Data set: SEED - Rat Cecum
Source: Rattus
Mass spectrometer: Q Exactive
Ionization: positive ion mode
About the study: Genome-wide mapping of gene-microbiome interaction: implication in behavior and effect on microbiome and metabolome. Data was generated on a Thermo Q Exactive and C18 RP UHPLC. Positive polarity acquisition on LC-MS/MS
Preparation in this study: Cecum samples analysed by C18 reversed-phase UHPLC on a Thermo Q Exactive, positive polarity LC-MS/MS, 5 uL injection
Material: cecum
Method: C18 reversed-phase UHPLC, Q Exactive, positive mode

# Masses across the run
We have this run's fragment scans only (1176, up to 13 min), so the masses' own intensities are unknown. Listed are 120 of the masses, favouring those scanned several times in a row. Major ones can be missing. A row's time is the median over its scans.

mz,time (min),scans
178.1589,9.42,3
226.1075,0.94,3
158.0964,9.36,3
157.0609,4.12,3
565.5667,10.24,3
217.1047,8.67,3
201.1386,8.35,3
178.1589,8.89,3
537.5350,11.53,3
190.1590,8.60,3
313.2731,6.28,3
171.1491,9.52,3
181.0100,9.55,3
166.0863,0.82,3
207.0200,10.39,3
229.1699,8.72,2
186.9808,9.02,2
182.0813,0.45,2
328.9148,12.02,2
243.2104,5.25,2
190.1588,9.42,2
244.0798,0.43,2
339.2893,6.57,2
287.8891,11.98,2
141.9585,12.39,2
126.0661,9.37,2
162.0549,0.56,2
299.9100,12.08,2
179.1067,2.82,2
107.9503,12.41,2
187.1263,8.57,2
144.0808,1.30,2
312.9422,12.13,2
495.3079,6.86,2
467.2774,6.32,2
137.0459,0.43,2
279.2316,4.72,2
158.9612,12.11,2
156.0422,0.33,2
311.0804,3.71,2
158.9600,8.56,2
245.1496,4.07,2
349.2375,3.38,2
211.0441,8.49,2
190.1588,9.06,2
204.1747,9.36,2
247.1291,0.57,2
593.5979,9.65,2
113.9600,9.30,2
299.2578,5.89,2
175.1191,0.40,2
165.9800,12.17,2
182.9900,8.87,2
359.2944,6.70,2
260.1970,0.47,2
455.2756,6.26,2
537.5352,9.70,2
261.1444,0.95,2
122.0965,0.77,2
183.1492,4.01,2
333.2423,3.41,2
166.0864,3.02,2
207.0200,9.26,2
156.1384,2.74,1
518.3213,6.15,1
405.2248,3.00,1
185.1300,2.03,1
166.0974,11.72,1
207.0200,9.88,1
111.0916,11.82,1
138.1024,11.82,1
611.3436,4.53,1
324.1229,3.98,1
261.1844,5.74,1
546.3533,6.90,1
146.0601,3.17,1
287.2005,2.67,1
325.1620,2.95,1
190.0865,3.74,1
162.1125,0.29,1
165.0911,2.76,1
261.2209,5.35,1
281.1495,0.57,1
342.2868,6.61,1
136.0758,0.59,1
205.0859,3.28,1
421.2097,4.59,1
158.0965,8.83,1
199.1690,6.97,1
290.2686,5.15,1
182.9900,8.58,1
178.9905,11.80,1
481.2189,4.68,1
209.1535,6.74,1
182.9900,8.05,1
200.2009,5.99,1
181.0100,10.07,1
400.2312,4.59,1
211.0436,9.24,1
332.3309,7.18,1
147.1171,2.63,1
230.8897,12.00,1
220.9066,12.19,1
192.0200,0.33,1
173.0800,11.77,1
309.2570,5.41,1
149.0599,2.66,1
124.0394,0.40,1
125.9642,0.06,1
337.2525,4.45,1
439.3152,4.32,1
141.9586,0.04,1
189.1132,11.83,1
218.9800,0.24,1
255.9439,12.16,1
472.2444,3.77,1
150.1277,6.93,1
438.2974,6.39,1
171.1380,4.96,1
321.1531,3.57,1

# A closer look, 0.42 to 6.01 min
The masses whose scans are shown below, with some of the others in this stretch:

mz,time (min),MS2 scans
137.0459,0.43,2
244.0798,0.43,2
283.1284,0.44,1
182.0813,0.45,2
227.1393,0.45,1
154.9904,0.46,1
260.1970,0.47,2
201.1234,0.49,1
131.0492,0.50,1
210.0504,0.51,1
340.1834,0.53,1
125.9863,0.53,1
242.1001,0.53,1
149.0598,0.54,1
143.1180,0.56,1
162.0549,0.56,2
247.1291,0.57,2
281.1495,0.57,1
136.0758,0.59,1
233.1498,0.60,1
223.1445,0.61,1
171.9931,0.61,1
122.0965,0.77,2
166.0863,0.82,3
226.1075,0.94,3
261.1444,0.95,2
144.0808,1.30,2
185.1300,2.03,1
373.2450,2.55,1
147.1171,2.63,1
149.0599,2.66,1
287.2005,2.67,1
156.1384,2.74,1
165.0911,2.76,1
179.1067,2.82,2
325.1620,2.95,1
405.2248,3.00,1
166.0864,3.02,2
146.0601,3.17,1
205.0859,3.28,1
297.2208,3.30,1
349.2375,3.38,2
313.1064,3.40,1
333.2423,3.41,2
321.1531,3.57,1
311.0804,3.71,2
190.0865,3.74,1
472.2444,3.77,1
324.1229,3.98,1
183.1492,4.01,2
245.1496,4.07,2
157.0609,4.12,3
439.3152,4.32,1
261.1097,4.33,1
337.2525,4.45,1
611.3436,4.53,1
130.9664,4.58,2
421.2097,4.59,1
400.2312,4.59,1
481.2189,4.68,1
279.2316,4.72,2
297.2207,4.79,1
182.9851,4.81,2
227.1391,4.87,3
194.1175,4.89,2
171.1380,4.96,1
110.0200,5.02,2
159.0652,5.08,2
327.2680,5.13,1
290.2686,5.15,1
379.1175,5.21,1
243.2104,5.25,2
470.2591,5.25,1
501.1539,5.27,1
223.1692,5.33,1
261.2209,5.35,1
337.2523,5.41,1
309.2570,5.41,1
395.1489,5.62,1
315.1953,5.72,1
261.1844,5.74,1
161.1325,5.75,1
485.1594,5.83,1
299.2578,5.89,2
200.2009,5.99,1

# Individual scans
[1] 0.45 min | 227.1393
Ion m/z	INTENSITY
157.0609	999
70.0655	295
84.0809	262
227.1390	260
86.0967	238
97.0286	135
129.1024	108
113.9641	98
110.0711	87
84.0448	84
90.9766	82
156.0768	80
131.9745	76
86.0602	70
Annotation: Likely pentobarbital, CCCC(C)C1(CC)C(=O)NC(=O)NC1=O (C11H18N2O3, [M+H]+).
Assigned peaks: m/z 70.0655 C4H8N+; m/z 84.0448 C4H6NO+; m/z 84.0809 C5H10N+; m/z 86.0602 C4H8NO+; m/z 86.0967 C5H12N+; m/z 97.0286 C5H5O2+; m/z 129.1024 C6H13N2O+ loss of C5H6O2; m/z 157.0609 C6H9N2O3+ from *C1(CC)C(=O)NC(=O)NC1=O; m/z 227.1390 C11H19N2O3+ precursor
Possible structures for C11H18N2O3 [M+H]+ (probability): pentobarbital, CCCC(C)C1(CC)C(=O)NC(=O)NC1=O: 73%; 5-ethyl-5-pentan-3-yl-1,3-diazinane-2,4,6-trione, CCC(CC)C1(CC)C(=O)NC(=O)NC1=O: 3%; not listed: 24%

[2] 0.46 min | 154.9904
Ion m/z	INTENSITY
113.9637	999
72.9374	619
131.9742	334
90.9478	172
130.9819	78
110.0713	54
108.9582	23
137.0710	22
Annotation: Reads as inorganic or metal-containing ion.

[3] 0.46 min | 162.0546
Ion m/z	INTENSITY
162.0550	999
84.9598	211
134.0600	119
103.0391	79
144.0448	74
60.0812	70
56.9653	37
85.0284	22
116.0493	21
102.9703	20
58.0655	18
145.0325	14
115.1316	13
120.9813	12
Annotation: Ion C9H8NO2+, likely [M+H]+ of C9H7NO2; structure open.

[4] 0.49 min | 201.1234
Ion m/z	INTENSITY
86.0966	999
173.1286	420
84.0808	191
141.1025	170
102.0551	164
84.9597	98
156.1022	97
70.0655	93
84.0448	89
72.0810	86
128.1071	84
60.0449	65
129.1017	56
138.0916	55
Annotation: Ion C9H17N2O3+, likely [M+H]+ of C9H16N2O3; structure open. Likely class: Carboxylic acids and derivatives.
Assigned peaks: m/z 60.0449 C2H6NO+; m/z 70.0655 C4H8N+; m/z 72.0810 C4H10N+; m/z 84.0448 C4H6NO+; m/z 84.0808 C5H10N+; m/z 86.0966 C5H12N+; m/z 102.0551 C4H8NO2+ loss of C5H9NO; m/z 128.1071 C7H14NO+ loss of C2H3NO2; m/z 129.1017 C6H13N2O+ loss of C3H4O2; m/z 138.0916 C8H12NO+ loss of CH5NO2; m/z 141.1025 C7H13N2O+ loss of C2H4O2; m/z 156.1022 C8H14NO2+ loss of CH3NO; m/z 173.1286 C8H17N2O2+ loss of CO
Possible structures for C9H16N2O3 [M+H]+ (probability): Cyclo-(Ile-Ser), CCC(C)C1NC(=O)C(CO)NC1=O: 15%; CC(C)CC1N=C(O)C(CO)N=C1O: 15%; not listed: 70%

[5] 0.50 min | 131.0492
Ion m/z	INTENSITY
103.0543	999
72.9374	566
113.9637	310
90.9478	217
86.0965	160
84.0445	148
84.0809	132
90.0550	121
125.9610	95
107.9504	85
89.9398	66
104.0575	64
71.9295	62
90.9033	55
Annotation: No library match. Formula: undetermined. Losses from the precursor: CO to 103.0543. Low-mass fragments fit 103.0543 C8H7+, 84.0809 C5H10N+.

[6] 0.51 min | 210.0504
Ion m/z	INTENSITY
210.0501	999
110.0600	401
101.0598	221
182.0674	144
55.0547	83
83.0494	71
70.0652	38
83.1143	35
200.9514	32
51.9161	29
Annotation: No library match. Formula: undetermined. Low-mass fragments fit 110.0600 C6H8NO+, 83.0494 C5H7O+, 55.0547 C4H7+.

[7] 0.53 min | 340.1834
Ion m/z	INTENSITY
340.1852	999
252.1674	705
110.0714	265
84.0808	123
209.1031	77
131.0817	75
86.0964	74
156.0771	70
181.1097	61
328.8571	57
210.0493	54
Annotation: Tentative composition C14H27N3NaO5+. Another ion of the same compound would help confirm this.
Assigned peaks: m/z 84.0808 C5H10N+; m/z 86.0964 C5H12N+; m/z 110.0714 C5H8N3+; m/z 131.0817 C5H11N2O2+; m/z 156.0771 C6H10N3O2+; m/z 210.0493 C6H9N3NaO4+; m/z 252.1674 C11H23N3NaO2+ loss of C3H4O3; m/z 340.1852 C14H27N3NaO5+ precursor

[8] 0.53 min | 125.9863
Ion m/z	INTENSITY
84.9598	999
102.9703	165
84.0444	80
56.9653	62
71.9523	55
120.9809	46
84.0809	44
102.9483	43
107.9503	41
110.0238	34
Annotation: Reads as calcium adduct ion (CaC3H4NO2+).

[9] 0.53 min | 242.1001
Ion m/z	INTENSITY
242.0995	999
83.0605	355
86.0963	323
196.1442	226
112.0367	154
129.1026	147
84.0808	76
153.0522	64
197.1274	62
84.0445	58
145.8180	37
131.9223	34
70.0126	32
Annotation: Composition C9H17NNaO5+; not identified further.

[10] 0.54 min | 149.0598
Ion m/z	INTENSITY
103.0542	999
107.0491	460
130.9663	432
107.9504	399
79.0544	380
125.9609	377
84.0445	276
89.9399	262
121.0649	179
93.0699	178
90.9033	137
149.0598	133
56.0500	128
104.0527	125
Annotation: Ion C9H9O2+, likely [M+H]+ of C9H8O2; structure open.
Assigned peaks: m/z 79.0544 C6H7+ loss of C3H2O2; m/z 93.0699 C7H9+ loss of C2O2; m/z 103.0542 C8H7+ loss of CH2O2; m/z 107.0491 C7H7O+ loss of C2H2O; m/z 121.0649 C8H9O+ loss of CO; m/z 149.0598 C9H9O2+ precursor

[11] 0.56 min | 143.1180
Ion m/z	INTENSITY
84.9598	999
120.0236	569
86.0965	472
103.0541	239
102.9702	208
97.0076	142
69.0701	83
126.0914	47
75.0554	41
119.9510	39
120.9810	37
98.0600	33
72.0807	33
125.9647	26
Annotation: Ion C7H15N2O+, likely [M+H]+ of C7H14N2O; structure open. Much of the strong signal is not assigned to this ion.

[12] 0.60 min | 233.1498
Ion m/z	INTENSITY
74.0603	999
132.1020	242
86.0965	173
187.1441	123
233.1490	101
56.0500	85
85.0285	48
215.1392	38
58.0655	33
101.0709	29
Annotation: Ion C10H21N2O4+, likely [M+H]+ of C10H20N2O4; structure open.
Assigned peaks: m/z 56.0500 C3H6N+; m/z 74.0603 C3H8NO+; m/z 85.0285 C4H5O2+; m/z 86.0965 C5H12N+; m/z 132.1020 C6H14NO2+; m/z 187.1441 C9H19N2O2+ loss of CH2O2; m/z 233.1490 C10H21N2O4+ precursor

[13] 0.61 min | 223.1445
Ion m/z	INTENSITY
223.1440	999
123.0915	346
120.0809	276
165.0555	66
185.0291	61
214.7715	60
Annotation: Composition C12H19N2O2+; not identified further. A better scan would help confirm this.
Assigned peaks: m/z 120.0809 C8H10N+; m/z 123.0915 C7H11N2+; m/z 223.1440 C12H19N2O2+ precursor

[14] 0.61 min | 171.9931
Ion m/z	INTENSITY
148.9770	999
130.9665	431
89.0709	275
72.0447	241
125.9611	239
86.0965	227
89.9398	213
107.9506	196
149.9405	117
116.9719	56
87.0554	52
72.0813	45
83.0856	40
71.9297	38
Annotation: Reads as inorganic or metal-containing ion.

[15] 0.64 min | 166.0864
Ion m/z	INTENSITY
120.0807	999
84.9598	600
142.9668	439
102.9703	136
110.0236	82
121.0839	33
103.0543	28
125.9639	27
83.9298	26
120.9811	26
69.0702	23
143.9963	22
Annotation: [M+H]+ of C9H11NO2; a weak lead is Phenylalanine, NC(Cc1ccccc1)C(=O)O or something close to it. Much of the strong signal is not assigned to this ion.

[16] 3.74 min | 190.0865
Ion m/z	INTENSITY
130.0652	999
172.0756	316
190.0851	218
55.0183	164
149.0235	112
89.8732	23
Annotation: Ion C11H12NO2+, likely [M+H]+ of C11H11NO2; structure open. Likely class: Indoles and derivatives.
Assigned peaks: m/z 55.0183 C3H3O+; m/z 130.0652 C9H8N+ loss of C2H4O2; m/z 172.0756 C11H10NO+ loss of H2O; m/z 190.0851 C11H12NO2+ precursor
Possible structures for C11H11NO2 [M+H]+ (probability): Indole-3-propionic acid, O=C(O)CCc1c[nH]c2ccccc12: 44%; not listed: 56%

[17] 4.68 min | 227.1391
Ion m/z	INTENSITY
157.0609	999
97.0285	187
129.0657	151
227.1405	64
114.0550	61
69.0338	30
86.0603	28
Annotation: Likely pentobarbital, CCCC(C)C1(CC)C(=O)NC(=O)NC1=O (C11H18N2O3, [M+H]+). Likely class: Azolidines.
Assigned peaks: m/z 97.0285 C5H5O2+; m/z 114.0550 C5H8NO2+; m/z 129.0657 C5H9N2O2+ loss of C6H10O; m/z 157.0609 C6H9N2O3+ from *C1(CC)C(=O)NC(=O)NC1=O; m/z 227.1405 C11H19N2O3+ precursor
Possible structures for C11H18N2O3 [M+H]+ (probability): pentobarbital, CCCC(C)C1(CC)C(=O)NC(=O)NC1=O: 74%; not listed: 26%

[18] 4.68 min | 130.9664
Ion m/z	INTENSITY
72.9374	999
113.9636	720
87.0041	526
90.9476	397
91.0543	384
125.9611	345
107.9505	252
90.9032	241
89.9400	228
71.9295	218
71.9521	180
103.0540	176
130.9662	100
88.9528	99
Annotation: Reads as inorganic or metal-containing ion.

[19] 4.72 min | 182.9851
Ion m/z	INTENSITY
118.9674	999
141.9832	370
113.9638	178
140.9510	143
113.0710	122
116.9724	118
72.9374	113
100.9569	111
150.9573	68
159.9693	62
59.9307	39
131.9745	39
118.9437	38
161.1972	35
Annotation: Reads as inorganic or metal-containing ion.

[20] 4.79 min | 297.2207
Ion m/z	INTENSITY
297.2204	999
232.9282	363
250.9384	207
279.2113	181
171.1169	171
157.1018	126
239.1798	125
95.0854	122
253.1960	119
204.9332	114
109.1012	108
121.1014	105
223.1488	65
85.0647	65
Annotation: Tentative composition C21H29O+.
Assigned peaks: m/z 85.0647 C5H9O+; m/z 95.0854 C7H11+; m/z 109.1012 C8H13+; m/z 121.1014 C9H13+; m/z 157.1018 C12H13+; m/z 171.1169 C13H15+; m/z 223.1488 C17H19+ loss of C4H10O; m/z 239.1798 C18H23+ loss of C3H6O; m/z 253.1960 C19H25+ loss of C2H4O; m/z 279.2113 C21H27+ loss of H2O; m/z 297.2204 C21H29O+ precursor
Possible structures for C21H30O2 [M+H-H2O]+ (probability): 16-Dehydropregnenolone, CC(=O)C1=CCC2C3CC=C4CC(O)CCC4(C)C3CCC12C: 17%; not listed: 83%

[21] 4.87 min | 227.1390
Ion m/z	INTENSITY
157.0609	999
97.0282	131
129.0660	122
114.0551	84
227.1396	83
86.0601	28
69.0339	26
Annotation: Likely pentobarbital, CCCC(C)C1(CC)C(=O)NC(=O)NC1=O (C11H18N2O3, [M+H]+). Likely class: Azolidines.
Assigned peaks: m/z 97.0282 C5H5O2+; m/z 114.0551 C5H8NO2+; m/z 129.0660 C5H9N2O2+ loss of C6H10O; m/z 157.0609 C6H9N2O3+ from *C1(CC)C(=O)NC(=O)NC1=O; m/z 227.1396 C11H19N2O3+ precursor
Possible structures for C11H18N2O3 [M+H]+ (probability): pentobarbital, CCCC(C)C1(CC)C(=O)NC(=O)NC1=O: 74%; not listed: 26%

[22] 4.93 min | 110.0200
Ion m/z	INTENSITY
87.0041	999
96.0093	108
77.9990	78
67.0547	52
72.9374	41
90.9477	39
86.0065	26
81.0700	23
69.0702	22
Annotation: Reads as inorganic or metal-containing ion. A better scan would help confirm this.

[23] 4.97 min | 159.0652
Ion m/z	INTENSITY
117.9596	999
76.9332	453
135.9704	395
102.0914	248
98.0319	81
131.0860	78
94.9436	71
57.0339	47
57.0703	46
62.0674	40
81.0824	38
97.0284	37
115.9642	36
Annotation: Reads as inorganic or metal-containing ion. A better scan would help confirm this.

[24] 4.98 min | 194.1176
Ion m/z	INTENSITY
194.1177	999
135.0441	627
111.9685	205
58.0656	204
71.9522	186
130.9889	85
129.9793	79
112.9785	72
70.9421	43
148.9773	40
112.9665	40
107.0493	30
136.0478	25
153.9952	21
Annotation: Ion C11H16NO2+, likely [M]+ of C11H16NO2; structure open.
Assigned peaks: m/z 58.0656 C3H8N+; m/z 107.0493 C7H7O+ loss of C4H9NO; m/z 135.0441 C8H7O2+ loss of C3H9N; m/z 194.1177 C11H16NO2+ precursor
Possible structures for C11H16NO2 [M]+ (probability): (4-carboxyphenyl)methyl-trimethylazanium, C[N+](C)(C)Cc1ccc(C(=O)O)cc1: 48%; (3-carboxyphenyl)methyl-trimethylazanium, C[N+](C)(C)Cc1cccc(C(=O)O)c1: 3%; not listed: 49%

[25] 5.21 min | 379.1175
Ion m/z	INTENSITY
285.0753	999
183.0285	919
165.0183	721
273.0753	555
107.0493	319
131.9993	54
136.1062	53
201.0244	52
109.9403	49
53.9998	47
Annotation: Composition C22H19O6+; not identified further. Likely class: Diarylheptanoids.
Assigned peaks: m/z 107.0493 C7H7O+; m/z 165.0183 C8H5O4+; m/z 183.0285 C8H7O5+; m/z 273.0753 C15H13O5+; m/z 285.0753 C16H13O5+ loss of C6H6O

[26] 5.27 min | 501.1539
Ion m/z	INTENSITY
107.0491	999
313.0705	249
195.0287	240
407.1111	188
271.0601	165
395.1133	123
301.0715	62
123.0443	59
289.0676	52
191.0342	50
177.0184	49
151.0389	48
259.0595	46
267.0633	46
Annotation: Ion C29H25O8+, likely [M+H]+ of C29H24O8; structure open. Likely class: Diarylheptanoids.
Assigned peaks: m/z 107.0491 C7H7O+; m/z 123.0443 C7H7O2+; m/z 151.0389 C8H7O3+; m/z 177.0184 C9H5O4+; m/z 191.0342 C10H7O4+; m/z 195.0287 C9H7O5+; m/z 259.0595 C14H11O5+; m/z 271.0601 C15H11O5+; m/z 301.0715 C16H13O6+; m/z 313.0705 C17H13O6+; m/z 395.1133 C22H19O7+; m/z 407.1111 C23H19O7+ loss of C6H6O
Possible structures for C29H24O8 [M+H]+ (probability): gericudranin D, O=C1c2c(O)c(Cc3ccc(O)cc3)c(O)c(Cc3ccc(O)cc3)c2OC(c2ccc(O)cc2)C1O: 13%; not listed: 87%

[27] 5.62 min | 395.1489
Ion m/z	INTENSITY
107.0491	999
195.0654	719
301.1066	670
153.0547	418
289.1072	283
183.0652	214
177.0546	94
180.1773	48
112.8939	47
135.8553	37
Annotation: Composition C23H23O6+; not identified further. Likely class: Diarylheptanoids.
Assigned peaks: m/z 107.0491 C7H7O+; m/z 153.0547 C8H9O3+; m/z 177.0546 C10H9O3+; m/z 183.0652 C9H11O4+; m/z 195.0654 C10H11O4+; m/z 289.1072 C16H17O5+; m/z 301.1066 C17H17O5+ loss of C6H6O

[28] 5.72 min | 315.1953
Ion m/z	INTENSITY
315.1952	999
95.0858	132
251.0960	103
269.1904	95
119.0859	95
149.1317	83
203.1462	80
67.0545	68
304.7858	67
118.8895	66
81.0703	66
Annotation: Composition C20H27O3+; not identified further.
Assigned peaks: m/z 67.0545 C5H7+; m/z 81.0703 C6H9+; m/z 95.0858 C7H11+; m/z 119.0859 C9H11+; m/z 149.1317 C11H17+; m/z 269.1904 C19H25O+ loss of CH2O2; m/z 315.1952 C20H27O3+ precursor

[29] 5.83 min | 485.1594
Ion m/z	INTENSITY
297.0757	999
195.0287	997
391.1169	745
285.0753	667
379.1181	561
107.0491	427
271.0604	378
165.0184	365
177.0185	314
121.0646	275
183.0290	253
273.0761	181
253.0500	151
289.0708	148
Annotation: Ion C29H25O7+, likely [M+H]+ of C29H24O7; structure open. Likely class: Diarylheptanoids.
Assigned peaks: m/z 107.0491 C7H7O+; m/z 121.0646 C8H9O+; m/z 165.0184 C8H5O4+; m/z 177.0185 C9H5O4+; m/z 183.0290 C8H7O5+; m/z 195.0287 C9H7O5+; m/z 253.0500 C15H9O4+; m/z 271.0604 C15H11O5+; m/z 273.0761 C15H13O5+; m/z 285.0753 C16H13O5+; m/z 289.0708 C15H13O6+; m/z 297.0757 C17H13O5+; m/z 379.1181 C22H19O6+; m/z 391.1169 C23H19O6+ loss of C6H6O

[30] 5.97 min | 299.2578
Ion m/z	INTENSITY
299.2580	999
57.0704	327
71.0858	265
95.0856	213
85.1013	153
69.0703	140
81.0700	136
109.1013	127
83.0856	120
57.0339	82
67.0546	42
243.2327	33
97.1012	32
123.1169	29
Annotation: Composition C18H35O3+; not identified further. Likely class: Glycerolipids.
Assigned peaks: m/z 57.0339 C3H5O+; m/z 57.0704 C4H9+; m/z 67.0546 C5H7+; m/z 69.0703 C5H9+; m/z 71.0858 C5H11+; m/z 81.0700 C6H9+; m/z 83.0856 C6H11+; m/z 85.1013 C6H13+; m/z 95.0856 C7H11+; m/z 97.1012 C7H13+; m/z 109.1013 C8H13+; m/z 123.1169 C9H15+; m/z 243.2327 C15H31O2+ loss of C3H4O; m/z 299.2580 C18H35O3+ precursor

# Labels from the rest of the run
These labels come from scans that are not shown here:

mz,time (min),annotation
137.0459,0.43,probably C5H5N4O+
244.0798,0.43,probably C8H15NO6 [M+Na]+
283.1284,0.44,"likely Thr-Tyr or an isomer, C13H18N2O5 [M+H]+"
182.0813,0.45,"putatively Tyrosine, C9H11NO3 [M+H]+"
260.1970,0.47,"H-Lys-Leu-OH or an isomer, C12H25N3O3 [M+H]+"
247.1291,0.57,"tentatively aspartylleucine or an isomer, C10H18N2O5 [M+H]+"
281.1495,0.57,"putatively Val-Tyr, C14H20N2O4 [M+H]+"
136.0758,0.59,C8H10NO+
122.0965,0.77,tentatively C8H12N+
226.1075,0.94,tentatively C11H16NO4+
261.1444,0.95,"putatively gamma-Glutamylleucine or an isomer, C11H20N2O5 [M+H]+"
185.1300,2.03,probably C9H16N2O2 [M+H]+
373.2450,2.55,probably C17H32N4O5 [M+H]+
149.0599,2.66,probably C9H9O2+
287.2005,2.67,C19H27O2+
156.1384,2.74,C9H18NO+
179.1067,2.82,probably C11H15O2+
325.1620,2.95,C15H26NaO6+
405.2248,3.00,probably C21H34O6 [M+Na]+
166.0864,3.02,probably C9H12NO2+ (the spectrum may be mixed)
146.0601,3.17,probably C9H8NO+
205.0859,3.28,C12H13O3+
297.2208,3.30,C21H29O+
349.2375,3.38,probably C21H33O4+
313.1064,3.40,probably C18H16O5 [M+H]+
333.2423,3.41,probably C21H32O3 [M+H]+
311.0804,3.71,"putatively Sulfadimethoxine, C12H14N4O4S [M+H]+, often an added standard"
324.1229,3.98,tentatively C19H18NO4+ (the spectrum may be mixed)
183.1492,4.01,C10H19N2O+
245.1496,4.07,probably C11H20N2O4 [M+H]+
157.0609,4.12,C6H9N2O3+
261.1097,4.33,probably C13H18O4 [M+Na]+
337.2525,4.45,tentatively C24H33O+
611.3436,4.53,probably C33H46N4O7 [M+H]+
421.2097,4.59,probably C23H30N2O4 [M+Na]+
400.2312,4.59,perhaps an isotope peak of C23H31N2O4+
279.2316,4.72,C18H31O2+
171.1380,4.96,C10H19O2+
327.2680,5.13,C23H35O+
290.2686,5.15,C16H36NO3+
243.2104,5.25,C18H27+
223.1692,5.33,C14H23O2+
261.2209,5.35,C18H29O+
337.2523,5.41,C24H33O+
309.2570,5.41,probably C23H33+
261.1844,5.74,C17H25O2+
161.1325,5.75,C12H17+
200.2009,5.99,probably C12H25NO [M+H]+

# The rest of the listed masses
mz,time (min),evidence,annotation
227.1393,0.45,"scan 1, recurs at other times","likely pentobarbital, C11H18N2O3 [M+H]+ (perhaps background, or a peak's tail)"
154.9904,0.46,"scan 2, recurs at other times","probably an inorganic or metal-containing ion (perhaps background, or a peak's tail)"
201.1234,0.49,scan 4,probably C9H16N2O3 [M+H]+
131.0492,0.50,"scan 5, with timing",probably [M+H-H2O]+ of the molecule that gives 149.0598 (C9H8O2)
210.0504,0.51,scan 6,unknown
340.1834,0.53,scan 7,tentatively C14H27N3NaO5+
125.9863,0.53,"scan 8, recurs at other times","probably a calcium adduct ion (perhaps background, or a peak's tail)"
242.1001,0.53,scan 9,probably C9H17NNaO5+
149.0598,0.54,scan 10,probably C9H8O2 [M+H]+
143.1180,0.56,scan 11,probably C7H14N2O [M+H]+ (the spectrum may be mixed)
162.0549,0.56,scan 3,probably C9H7NO2 [M+H]+
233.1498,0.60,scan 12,probably C10H20N2O4 [M+H]+
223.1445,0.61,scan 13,probably C12H19N2O2+
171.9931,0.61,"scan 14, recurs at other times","probably an inorganic or metal-containing ion (perhaps background, or a peak's tail)"
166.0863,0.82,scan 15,"tentatively Phenylalanine or an isomer, C9H11NO2 [M+H]+ (the spectrum may be mixed)"
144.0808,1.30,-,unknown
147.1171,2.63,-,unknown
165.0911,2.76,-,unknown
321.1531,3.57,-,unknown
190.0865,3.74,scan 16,probably C11H11NO2 [M+H]+
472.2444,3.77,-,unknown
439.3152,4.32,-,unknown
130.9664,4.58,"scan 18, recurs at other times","probably an inorganic or metal-containing ion (perhaps background, or a peak's tail)"
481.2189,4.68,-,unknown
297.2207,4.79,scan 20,tentatively C21H29O+
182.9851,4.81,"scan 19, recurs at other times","probably an inorganic or metal-containing ion (perhaps background, or a peak's tail)"
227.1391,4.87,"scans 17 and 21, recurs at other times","likely pentobarbital, C11H18N2O3 [M+H]+ (perhaps background, or a peak's tail)"
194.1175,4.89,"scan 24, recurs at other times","probably C11H16NO2 [M]+ (perhaps background, or a peak's tail)"
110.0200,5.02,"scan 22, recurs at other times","probably an inorganic or metal-containing ion (perhaps background, or a peak's tail)"
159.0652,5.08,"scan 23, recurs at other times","probably an inorganic or metal-containing ion (perhaps background, or a peak's tail)"
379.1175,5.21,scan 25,C22H19O6+
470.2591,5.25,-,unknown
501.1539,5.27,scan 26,probably C29H24O8 [M+H]+
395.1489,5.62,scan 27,C23H23O6+
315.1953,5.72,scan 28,C20H27O3+
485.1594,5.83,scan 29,probably C29H24O7 [M+H]+
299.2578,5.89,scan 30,C18H35O3+

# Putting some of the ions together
- At 0.54 min, 2 masses probably come from one molecule, C9H8O2: 149.0598 [M+H]+ and 131.0492 [M+H-H2O]+.